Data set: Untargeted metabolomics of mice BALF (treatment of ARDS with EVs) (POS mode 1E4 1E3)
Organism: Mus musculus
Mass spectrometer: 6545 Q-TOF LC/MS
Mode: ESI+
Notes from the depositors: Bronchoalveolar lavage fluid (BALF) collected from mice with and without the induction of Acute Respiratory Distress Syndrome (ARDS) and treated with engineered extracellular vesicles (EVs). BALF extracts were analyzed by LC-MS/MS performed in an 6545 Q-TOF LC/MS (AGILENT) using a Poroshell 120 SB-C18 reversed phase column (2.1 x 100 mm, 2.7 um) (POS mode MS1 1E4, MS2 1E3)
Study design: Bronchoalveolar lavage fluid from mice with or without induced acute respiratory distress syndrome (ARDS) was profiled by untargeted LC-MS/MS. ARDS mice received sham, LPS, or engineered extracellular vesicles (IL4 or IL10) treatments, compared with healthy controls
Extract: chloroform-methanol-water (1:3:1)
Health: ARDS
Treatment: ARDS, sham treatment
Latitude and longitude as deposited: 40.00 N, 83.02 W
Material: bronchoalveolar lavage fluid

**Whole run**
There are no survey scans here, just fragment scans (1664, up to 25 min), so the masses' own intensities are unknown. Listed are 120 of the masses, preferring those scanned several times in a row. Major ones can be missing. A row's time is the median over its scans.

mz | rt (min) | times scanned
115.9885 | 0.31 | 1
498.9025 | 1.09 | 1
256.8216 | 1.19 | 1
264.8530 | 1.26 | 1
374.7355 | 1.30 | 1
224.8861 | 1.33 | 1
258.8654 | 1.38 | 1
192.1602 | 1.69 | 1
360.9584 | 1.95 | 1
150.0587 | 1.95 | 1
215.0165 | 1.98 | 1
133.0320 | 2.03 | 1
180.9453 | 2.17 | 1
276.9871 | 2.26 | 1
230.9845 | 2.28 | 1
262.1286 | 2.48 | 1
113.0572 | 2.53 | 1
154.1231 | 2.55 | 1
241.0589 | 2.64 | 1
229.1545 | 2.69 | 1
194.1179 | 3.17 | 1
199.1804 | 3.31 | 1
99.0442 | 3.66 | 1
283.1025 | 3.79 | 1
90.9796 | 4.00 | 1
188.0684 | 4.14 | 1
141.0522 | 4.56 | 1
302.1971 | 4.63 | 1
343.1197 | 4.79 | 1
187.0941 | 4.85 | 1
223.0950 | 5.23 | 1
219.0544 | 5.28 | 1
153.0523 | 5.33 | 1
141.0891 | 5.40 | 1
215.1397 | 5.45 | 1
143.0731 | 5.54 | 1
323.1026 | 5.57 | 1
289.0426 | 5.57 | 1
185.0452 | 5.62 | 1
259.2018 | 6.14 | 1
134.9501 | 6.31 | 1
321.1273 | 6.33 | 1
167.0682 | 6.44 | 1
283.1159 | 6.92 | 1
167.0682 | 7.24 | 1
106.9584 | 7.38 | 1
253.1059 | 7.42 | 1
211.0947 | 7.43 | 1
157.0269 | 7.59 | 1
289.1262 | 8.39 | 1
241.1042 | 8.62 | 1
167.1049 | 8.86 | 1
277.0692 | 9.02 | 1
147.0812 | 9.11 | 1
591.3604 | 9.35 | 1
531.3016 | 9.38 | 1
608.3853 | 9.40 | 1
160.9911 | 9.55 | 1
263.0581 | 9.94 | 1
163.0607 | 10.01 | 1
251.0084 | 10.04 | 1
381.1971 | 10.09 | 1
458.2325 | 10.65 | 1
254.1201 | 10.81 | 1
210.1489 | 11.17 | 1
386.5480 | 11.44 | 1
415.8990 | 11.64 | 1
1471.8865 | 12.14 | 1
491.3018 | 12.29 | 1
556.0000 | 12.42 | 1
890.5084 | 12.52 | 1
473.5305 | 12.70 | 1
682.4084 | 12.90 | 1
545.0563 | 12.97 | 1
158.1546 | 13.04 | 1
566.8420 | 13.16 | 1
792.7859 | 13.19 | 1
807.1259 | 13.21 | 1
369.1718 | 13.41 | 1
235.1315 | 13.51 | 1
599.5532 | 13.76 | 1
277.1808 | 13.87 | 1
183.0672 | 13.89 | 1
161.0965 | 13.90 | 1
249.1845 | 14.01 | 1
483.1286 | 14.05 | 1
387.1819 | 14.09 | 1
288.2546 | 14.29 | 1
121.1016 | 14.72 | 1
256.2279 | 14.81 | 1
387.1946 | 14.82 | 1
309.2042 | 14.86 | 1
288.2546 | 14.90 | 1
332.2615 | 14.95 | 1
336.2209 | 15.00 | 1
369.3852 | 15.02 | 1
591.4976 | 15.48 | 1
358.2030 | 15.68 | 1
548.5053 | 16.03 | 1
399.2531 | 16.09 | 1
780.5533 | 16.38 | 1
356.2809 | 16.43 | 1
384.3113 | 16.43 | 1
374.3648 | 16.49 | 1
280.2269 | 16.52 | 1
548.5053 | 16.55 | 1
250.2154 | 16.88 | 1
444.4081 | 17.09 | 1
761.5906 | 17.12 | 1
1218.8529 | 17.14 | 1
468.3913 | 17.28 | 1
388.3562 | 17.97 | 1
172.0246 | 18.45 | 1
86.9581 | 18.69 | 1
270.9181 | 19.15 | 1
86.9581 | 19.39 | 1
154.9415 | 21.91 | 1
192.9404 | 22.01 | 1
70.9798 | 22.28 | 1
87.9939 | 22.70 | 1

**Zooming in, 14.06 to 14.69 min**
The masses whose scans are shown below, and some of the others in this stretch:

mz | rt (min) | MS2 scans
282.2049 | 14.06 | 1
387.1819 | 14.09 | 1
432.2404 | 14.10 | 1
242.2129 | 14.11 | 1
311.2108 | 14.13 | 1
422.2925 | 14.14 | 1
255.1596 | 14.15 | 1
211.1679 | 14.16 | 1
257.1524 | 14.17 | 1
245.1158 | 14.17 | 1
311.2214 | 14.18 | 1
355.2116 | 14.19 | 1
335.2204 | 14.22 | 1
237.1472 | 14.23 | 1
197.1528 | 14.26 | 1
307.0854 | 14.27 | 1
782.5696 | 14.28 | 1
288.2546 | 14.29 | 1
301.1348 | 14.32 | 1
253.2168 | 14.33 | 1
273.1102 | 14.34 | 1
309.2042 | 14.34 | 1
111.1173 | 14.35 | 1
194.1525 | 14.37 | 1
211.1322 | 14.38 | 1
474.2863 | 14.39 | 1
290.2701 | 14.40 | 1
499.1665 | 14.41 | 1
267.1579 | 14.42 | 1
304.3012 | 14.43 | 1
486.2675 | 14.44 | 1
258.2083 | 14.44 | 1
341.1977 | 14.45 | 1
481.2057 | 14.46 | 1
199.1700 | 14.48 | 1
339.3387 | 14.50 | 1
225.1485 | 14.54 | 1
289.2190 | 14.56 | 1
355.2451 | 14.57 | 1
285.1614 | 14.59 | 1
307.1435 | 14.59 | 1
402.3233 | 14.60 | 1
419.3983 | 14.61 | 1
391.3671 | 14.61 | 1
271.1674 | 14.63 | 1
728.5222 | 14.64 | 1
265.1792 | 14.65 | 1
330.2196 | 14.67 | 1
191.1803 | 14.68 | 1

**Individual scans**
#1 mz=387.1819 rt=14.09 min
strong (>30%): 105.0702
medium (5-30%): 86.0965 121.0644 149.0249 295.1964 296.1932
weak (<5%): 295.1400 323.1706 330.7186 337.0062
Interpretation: No confident match or formula.

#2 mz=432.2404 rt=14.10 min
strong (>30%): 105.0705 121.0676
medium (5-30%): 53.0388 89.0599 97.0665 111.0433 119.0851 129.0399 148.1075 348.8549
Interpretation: Tentative composition C25H30N5O2+. Confidence 0.57.
Annotated peaks:
53.0388 C4H5+
105.0705 C8H9+
111.0433 C6H7O2+
119.0851 C9H11+
148.1075 C5H14N3O2+

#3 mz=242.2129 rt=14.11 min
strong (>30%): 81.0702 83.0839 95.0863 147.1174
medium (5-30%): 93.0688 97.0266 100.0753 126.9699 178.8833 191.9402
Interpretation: Composition C14H28NO2+; not identified further. Confidence 0.99.
Annotated peaks:
81.0702 C6H9+
95.0863 C7H11+
100.0753 C5H10NO+
147.1174 C11H15+
Chance of each structure for C14H24O2 [M+NH4]+:
Neryl butyrate, CCCC(=O)OCC=C(C)CCC=C(C)C (0.07)
geranyl isobutyrate, CC(C)=CCCC(C)=CCOC(=O)C(C)C (0.06)
other (0.87)

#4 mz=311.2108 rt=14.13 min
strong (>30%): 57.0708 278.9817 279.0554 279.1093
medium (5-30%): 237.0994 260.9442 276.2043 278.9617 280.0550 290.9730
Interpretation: Unassigned.

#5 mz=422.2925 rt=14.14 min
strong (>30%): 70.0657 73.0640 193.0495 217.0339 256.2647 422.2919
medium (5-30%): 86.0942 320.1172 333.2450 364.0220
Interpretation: Unknown.

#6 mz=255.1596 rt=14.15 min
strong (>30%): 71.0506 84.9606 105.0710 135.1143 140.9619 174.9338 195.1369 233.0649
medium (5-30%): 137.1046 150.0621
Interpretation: Tentative composition C14H23O4+. The call may need more than this one scan. Much of the strong signal is not assigned to this ion.

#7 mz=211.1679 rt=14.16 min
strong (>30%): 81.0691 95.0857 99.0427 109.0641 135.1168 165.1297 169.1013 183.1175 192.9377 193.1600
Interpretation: Unknown.

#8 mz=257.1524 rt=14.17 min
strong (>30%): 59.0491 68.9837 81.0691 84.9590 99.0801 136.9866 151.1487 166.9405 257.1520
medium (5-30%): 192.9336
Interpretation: Not annotated.

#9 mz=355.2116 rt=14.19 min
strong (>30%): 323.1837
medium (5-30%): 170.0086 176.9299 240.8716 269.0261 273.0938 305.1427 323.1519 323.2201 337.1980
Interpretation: Tentative composition C17H32NaO6+. This scan alone may not settle the call. Confidence 0.70.
Annotated peaks:
323.1837 C16H28NaO5+ loss of CH4O
337.1980 C17H30NaO5+ loss of H2O

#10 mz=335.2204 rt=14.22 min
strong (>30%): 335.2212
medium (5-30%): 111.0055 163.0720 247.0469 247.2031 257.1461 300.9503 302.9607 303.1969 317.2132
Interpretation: Tentative composition C18H32NaO4+. This scan alone may not settle the call.

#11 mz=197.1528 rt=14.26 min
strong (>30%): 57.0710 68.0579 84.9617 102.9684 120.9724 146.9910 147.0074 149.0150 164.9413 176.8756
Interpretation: Tentative composition C12H21O2+. This scan alone may not settle the call. Much of the strong signal is not assigned to this ion.

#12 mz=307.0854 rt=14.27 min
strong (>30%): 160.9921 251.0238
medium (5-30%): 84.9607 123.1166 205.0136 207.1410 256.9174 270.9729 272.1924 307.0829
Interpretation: Losses from the precursor: C4H8 to 251.0238.

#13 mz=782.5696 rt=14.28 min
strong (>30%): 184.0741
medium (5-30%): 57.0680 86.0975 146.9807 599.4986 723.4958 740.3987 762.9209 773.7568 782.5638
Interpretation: Likely the lipid PC 36:4 (C44H80NO8P, [M+H]+). Confidence 0.75.
Annotated peaks:
86.0975 C5H12N+
184.0741 C5H15NO4P+
723.4958 C41H72O8P+ loss of C3H9N
782.5638 precursor

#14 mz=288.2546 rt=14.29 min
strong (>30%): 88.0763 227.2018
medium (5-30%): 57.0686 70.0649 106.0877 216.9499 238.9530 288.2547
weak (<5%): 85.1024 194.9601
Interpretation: Tentatively Lauryl diethanolamide, CCCCCCCCCCCC(=O)N(CCO)CCO or a related isomer (C16H33NO3, [M+H]+). Confidence 0.56. Likely class: Fatty Acyls. This scan alone may not settle the call.
Annotated peaks:
70.0649 C4H8N+
85.1024 C6H13+
88.0763 C4H10NO+
227.2018 C14H27O2+ loss of C2H7NO
288.2547 precursor

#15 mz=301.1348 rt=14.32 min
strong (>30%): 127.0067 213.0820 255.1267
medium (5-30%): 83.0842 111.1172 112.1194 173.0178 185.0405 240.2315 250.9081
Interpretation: Tentative composition C17H18FN2O2+. Confidence 0.51.
Annotated peaks:
127.0067 C5H2FNO2+•
185.0405 C12H6FO+
213.0820 C13H10FN2+ loss of C4H8O2
255.1267 C16H17NO2+•
Chance of each structure for C17H17FN2O2 [M+H]+:
CCCC1(C(=O)O)CCCc2c1[nH]c1c(F)ccc(C#N)c21 (0.20)
CCCC1(C(=O)O)CCc2c1[nH]c1c(C)cc(F)c(C#N)c21 (0.07)
CCCCC1(C(=O)O)CCc2c1[nH]c1c(F)ccc(C#N)c21 (0.03)
other (0.70)

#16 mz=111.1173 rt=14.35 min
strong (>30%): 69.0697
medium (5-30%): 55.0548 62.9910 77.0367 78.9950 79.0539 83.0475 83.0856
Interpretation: Composition C8H15+; not identified further. Confidence 1.00.
Annotated peaks:
55.0548 C4H7+ loss of C4H8
69.0697 C5H9+ loss of C3H6
83.0856 C6H11+ loss of C2H4

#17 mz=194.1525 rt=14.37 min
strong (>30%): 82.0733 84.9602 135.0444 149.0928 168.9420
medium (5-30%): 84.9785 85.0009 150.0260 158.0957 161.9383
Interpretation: Composition C10H21NNaO+; not identified further. Another ion of the same compound would help confirm this. Much of the strong signal is not assigned to this ion.

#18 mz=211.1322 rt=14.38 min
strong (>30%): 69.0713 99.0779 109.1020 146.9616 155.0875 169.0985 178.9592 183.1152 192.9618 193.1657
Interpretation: Tentative composition C12H19O3+. The call may need more than this one scan. Much of the strong signal is not assigned to this ion.

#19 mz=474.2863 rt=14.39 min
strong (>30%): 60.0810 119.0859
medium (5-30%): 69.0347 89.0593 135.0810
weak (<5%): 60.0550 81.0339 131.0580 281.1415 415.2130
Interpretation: No annotation.

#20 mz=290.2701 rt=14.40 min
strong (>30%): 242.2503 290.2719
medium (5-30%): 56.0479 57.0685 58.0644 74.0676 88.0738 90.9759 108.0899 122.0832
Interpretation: No confident match or formula.

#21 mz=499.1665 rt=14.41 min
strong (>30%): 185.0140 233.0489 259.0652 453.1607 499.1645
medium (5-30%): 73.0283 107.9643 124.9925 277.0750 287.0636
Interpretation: Losses from the precursor: CH2O2 to 453.1607.

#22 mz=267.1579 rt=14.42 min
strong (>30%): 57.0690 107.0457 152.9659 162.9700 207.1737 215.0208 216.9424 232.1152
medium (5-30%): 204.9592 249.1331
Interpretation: Tentative composition C15H23O4+. This scan alone may not settle the call. Much of the strong signal is not assigned to this ion.

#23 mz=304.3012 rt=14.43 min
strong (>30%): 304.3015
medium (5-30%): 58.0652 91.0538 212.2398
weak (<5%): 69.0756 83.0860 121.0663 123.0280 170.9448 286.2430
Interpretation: Composition C21H38N+; not identified further. This scan alone may not settle the call. Confidence 0.93.
Annotated peaks:
58.0652 C3H8N+
83.0860 C6H11+
91.0538 C7H7+
304.3015 precursor

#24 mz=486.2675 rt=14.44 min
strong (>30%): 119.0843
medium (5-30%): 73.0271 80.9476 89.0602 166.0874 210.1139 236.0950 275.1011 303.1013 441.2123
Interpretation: Not annotated.

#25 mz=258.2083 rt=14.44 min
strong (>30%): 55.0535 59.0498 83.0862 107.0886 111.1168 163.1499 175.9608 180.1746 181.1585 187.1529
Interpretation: Composition C14H28NO3+; not identified further. This scan alone may not settle the call.

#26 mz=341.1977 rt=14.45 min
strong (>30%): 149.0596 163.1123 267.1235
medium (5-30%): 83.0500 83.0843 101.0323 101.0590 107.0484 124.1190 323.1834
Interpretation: Likely formula C18H28O6 ([M+H]+, ion C18H29O6+). Confidence 0.96. Likely class: Benzene and substituted derivatives.
Annotated peaks:
83.0500 C5H7O+
101.0590 C5H9O2+
107.0484 C7H7O+
149.0596 C9H9O2+
163.1123 C11H15O+
267.1235 C14H19O5+ loss of C4H10O
323.1834 C18H27O5+ loss of H2O
Chance of each structure for C18H28O6 [M+H]+:
CC(C)(C)c1cc(CCC(=O)OCC(CO)(CO)CO)ccc1O (in silico) (0.21)
other (0.79)

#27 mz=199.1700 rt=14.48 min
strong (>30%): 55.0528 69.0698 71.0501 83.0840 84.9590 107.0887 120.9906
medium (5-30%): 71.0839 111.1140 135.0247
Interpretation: Likely formula C12H22O2 ([M+H]+, ion C12H23O2+). Much of the strong signal is not assigned to this ion.

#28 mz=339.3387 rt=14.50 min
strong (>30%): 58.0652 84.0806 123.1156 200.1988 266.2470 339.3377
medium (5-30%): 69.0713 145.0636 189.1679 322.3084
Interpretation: Likely formula C21H42N2O ([M+H]+, ion C21H43N2O+).

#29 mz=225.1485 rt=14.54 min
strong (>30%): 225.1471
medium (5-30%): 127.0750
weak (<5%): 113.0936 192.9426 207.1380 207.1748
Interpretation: Tentative composition C13H21O3+.

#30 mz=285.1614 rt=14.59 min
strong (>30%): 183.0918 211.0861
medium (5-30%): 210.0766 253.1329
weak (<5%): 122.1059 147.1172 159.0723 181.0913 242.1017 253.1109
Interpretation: Likely formula C17H20N2O2 ([M+H]+, ion C17H21N2O2+). Confidence 0.95.
Annotated peaks:
183.0918 C12H11N2+
211.0861 C13H11N2O+ loss of C4H10O
253.1329 C16H17N2O+ loss of CH4O

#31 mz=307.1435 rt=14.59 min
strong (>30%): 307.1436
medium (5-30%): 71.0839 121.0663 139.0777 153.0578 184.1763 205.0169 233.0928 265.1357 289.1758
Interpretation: Comes out with scan 30, and the two masses fit one molecule, C17H20N2O2, as [M+H]+ there and [M+Na]+ here. The ion is then C17H20N2NaO2+.

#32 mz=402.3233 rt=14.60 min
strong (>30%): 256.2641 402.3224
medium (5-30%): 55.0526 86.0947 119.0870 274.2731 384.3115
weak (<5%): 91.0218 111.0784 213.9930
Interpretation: Losses from the precursor: H2O to 384.3115, C6H10O4 to 256.2641. Ranked ion formulas (unconfirmed): C22H44NO5+, score 0.80. Top candidate: [M+H]+ of C22H43NO5. Under C22H44NO5+: peaks explained: 384.3115 C22H42NO4+, 274.2731 C16H36NO2+, 256.2641 C16H34NO+.

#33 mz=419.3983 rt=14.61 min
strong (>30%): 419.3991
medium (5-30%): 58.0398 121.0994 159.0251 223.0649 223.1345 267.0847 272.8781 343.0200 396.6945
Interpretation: Tentative composition C25H52N2NaO+. Another ion of the same compound would help confirm this.

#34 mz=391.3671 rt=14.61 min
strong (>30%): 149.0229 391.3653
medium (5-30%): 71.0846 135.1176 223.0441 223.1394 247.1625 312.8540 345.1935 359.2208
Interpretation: No annotation.

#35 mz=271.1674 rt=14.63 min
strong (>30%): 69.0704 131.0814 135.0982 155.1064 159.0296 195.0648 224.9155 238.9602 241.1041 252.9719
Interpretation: No annotation.

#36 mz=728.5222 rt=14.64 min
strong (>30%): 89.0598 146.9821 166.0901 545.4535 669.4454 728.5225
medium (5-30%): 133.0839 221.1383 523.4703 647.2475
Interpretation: Likely the lipid PC 30:0 (C38H76NO8P, [M+Na]+). Confidence 0.75.
Annotated peaks:
146.9821 C2H5NaO4P+
669.4454 C35H67NaO8P+ loss of C3H9N
728.5225 precursor

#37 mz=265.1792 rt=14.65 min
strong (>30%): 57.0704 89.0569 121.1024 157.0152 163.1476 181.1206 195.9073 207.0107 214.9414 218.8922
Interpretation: Unassigned.

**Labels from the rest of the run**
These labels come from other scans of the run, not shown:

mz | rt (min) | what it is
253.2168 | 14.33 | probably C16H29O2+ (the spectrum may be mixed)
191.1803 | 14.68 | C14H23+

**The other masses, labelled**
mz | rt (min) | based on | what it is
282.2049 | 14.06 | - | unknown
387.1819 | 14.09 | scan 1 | unknown
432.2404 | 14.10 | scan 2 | tentatively C25H30N5O2+
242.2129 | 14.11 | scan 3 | C14H28NO2+
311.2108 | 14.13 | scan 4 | unknown
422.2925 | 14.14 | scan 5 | unknown
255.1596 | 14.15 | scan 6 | tentatively C14H23O4+ (the spectrum may be mixed)
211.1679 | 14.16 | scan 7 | unknown
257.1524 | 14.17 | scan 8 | unknown
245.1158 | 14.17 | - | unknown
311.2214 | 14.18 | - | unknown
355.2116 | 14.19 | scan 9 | tentatively C17H32NaO6+
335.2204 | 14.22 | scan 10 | tentatively C18H32NaO4+
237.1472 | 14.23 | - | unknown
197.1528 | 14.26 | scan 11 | tentatively C12H21O2+ (the spectrum may be mixed)
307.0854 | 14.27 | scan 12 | unknown
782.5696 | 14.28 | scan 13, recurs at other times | likely PC 36:4, C44H80NO8P [M+H]+ (perhaps background, or a peak's tail)
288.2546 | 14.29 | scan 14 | tentatively Lauryl diethanolamide or an isomer, C16H33NO3 [M+H]+, usually a lab contaminant
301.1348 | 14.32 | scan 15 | tentatively C17H18FN2O2+
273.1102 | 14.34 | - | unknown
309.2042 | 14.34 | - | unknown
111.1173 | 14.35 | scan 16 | C8H15+
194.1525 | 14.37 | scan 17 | probably C10H21NNaO+ (the spectrum may be mixed)
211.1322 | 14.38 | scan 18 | tentatively C12H19O3+ (the spectrum may be mixed)
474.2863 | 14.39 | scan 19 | unknown
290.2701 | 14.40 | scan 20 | unknown
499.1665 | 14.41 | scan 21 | unknown
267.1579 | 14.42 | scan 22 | tentatively C15H23O4+ (the spectrum may be mixed)
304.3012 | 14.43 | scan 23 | probably C21H38N+
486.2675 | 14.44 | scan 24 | unknown
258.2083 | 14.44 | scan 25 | probably C14H28NO3+
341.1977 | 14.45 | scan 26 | probably C18H28O6 [M+H]+
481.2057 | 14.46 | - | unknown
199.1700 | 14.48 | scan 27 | probably C12H22O2 [M+H]+ (the spectrum may be mixed)
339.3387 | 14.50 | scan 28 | probably C21H42N2O [M+H]+
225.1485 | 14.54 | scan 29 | tentatively C13H21O3+
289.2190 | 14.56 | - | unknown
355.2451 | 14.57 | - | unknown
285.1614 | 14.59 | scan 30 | probably C17H20N2O2 [M+H]+
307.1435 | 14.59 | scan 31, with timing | probably [M+Na]+ of the molecule that gives 285.1614 (C17H20N2O2)
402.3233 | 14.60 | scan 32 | unknown
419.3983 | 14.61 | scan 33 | tentatively C25H52N2NaO+
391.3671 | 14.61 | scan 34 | unknown
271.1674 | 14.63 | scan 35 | unknown
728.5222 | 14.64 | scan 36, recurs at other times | likely PC 30:0, C38H76NO8P [M+Na]+ (perhaps background, or a peak's tail)
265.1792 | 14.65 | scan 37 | unknown
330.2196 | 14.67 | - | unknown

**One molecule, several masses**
- At 14.59 min, 2 masses probably come from one molecule, C17H20N2O2: 285.1614 [M+H]+ and 307.1435 [M+Na]+.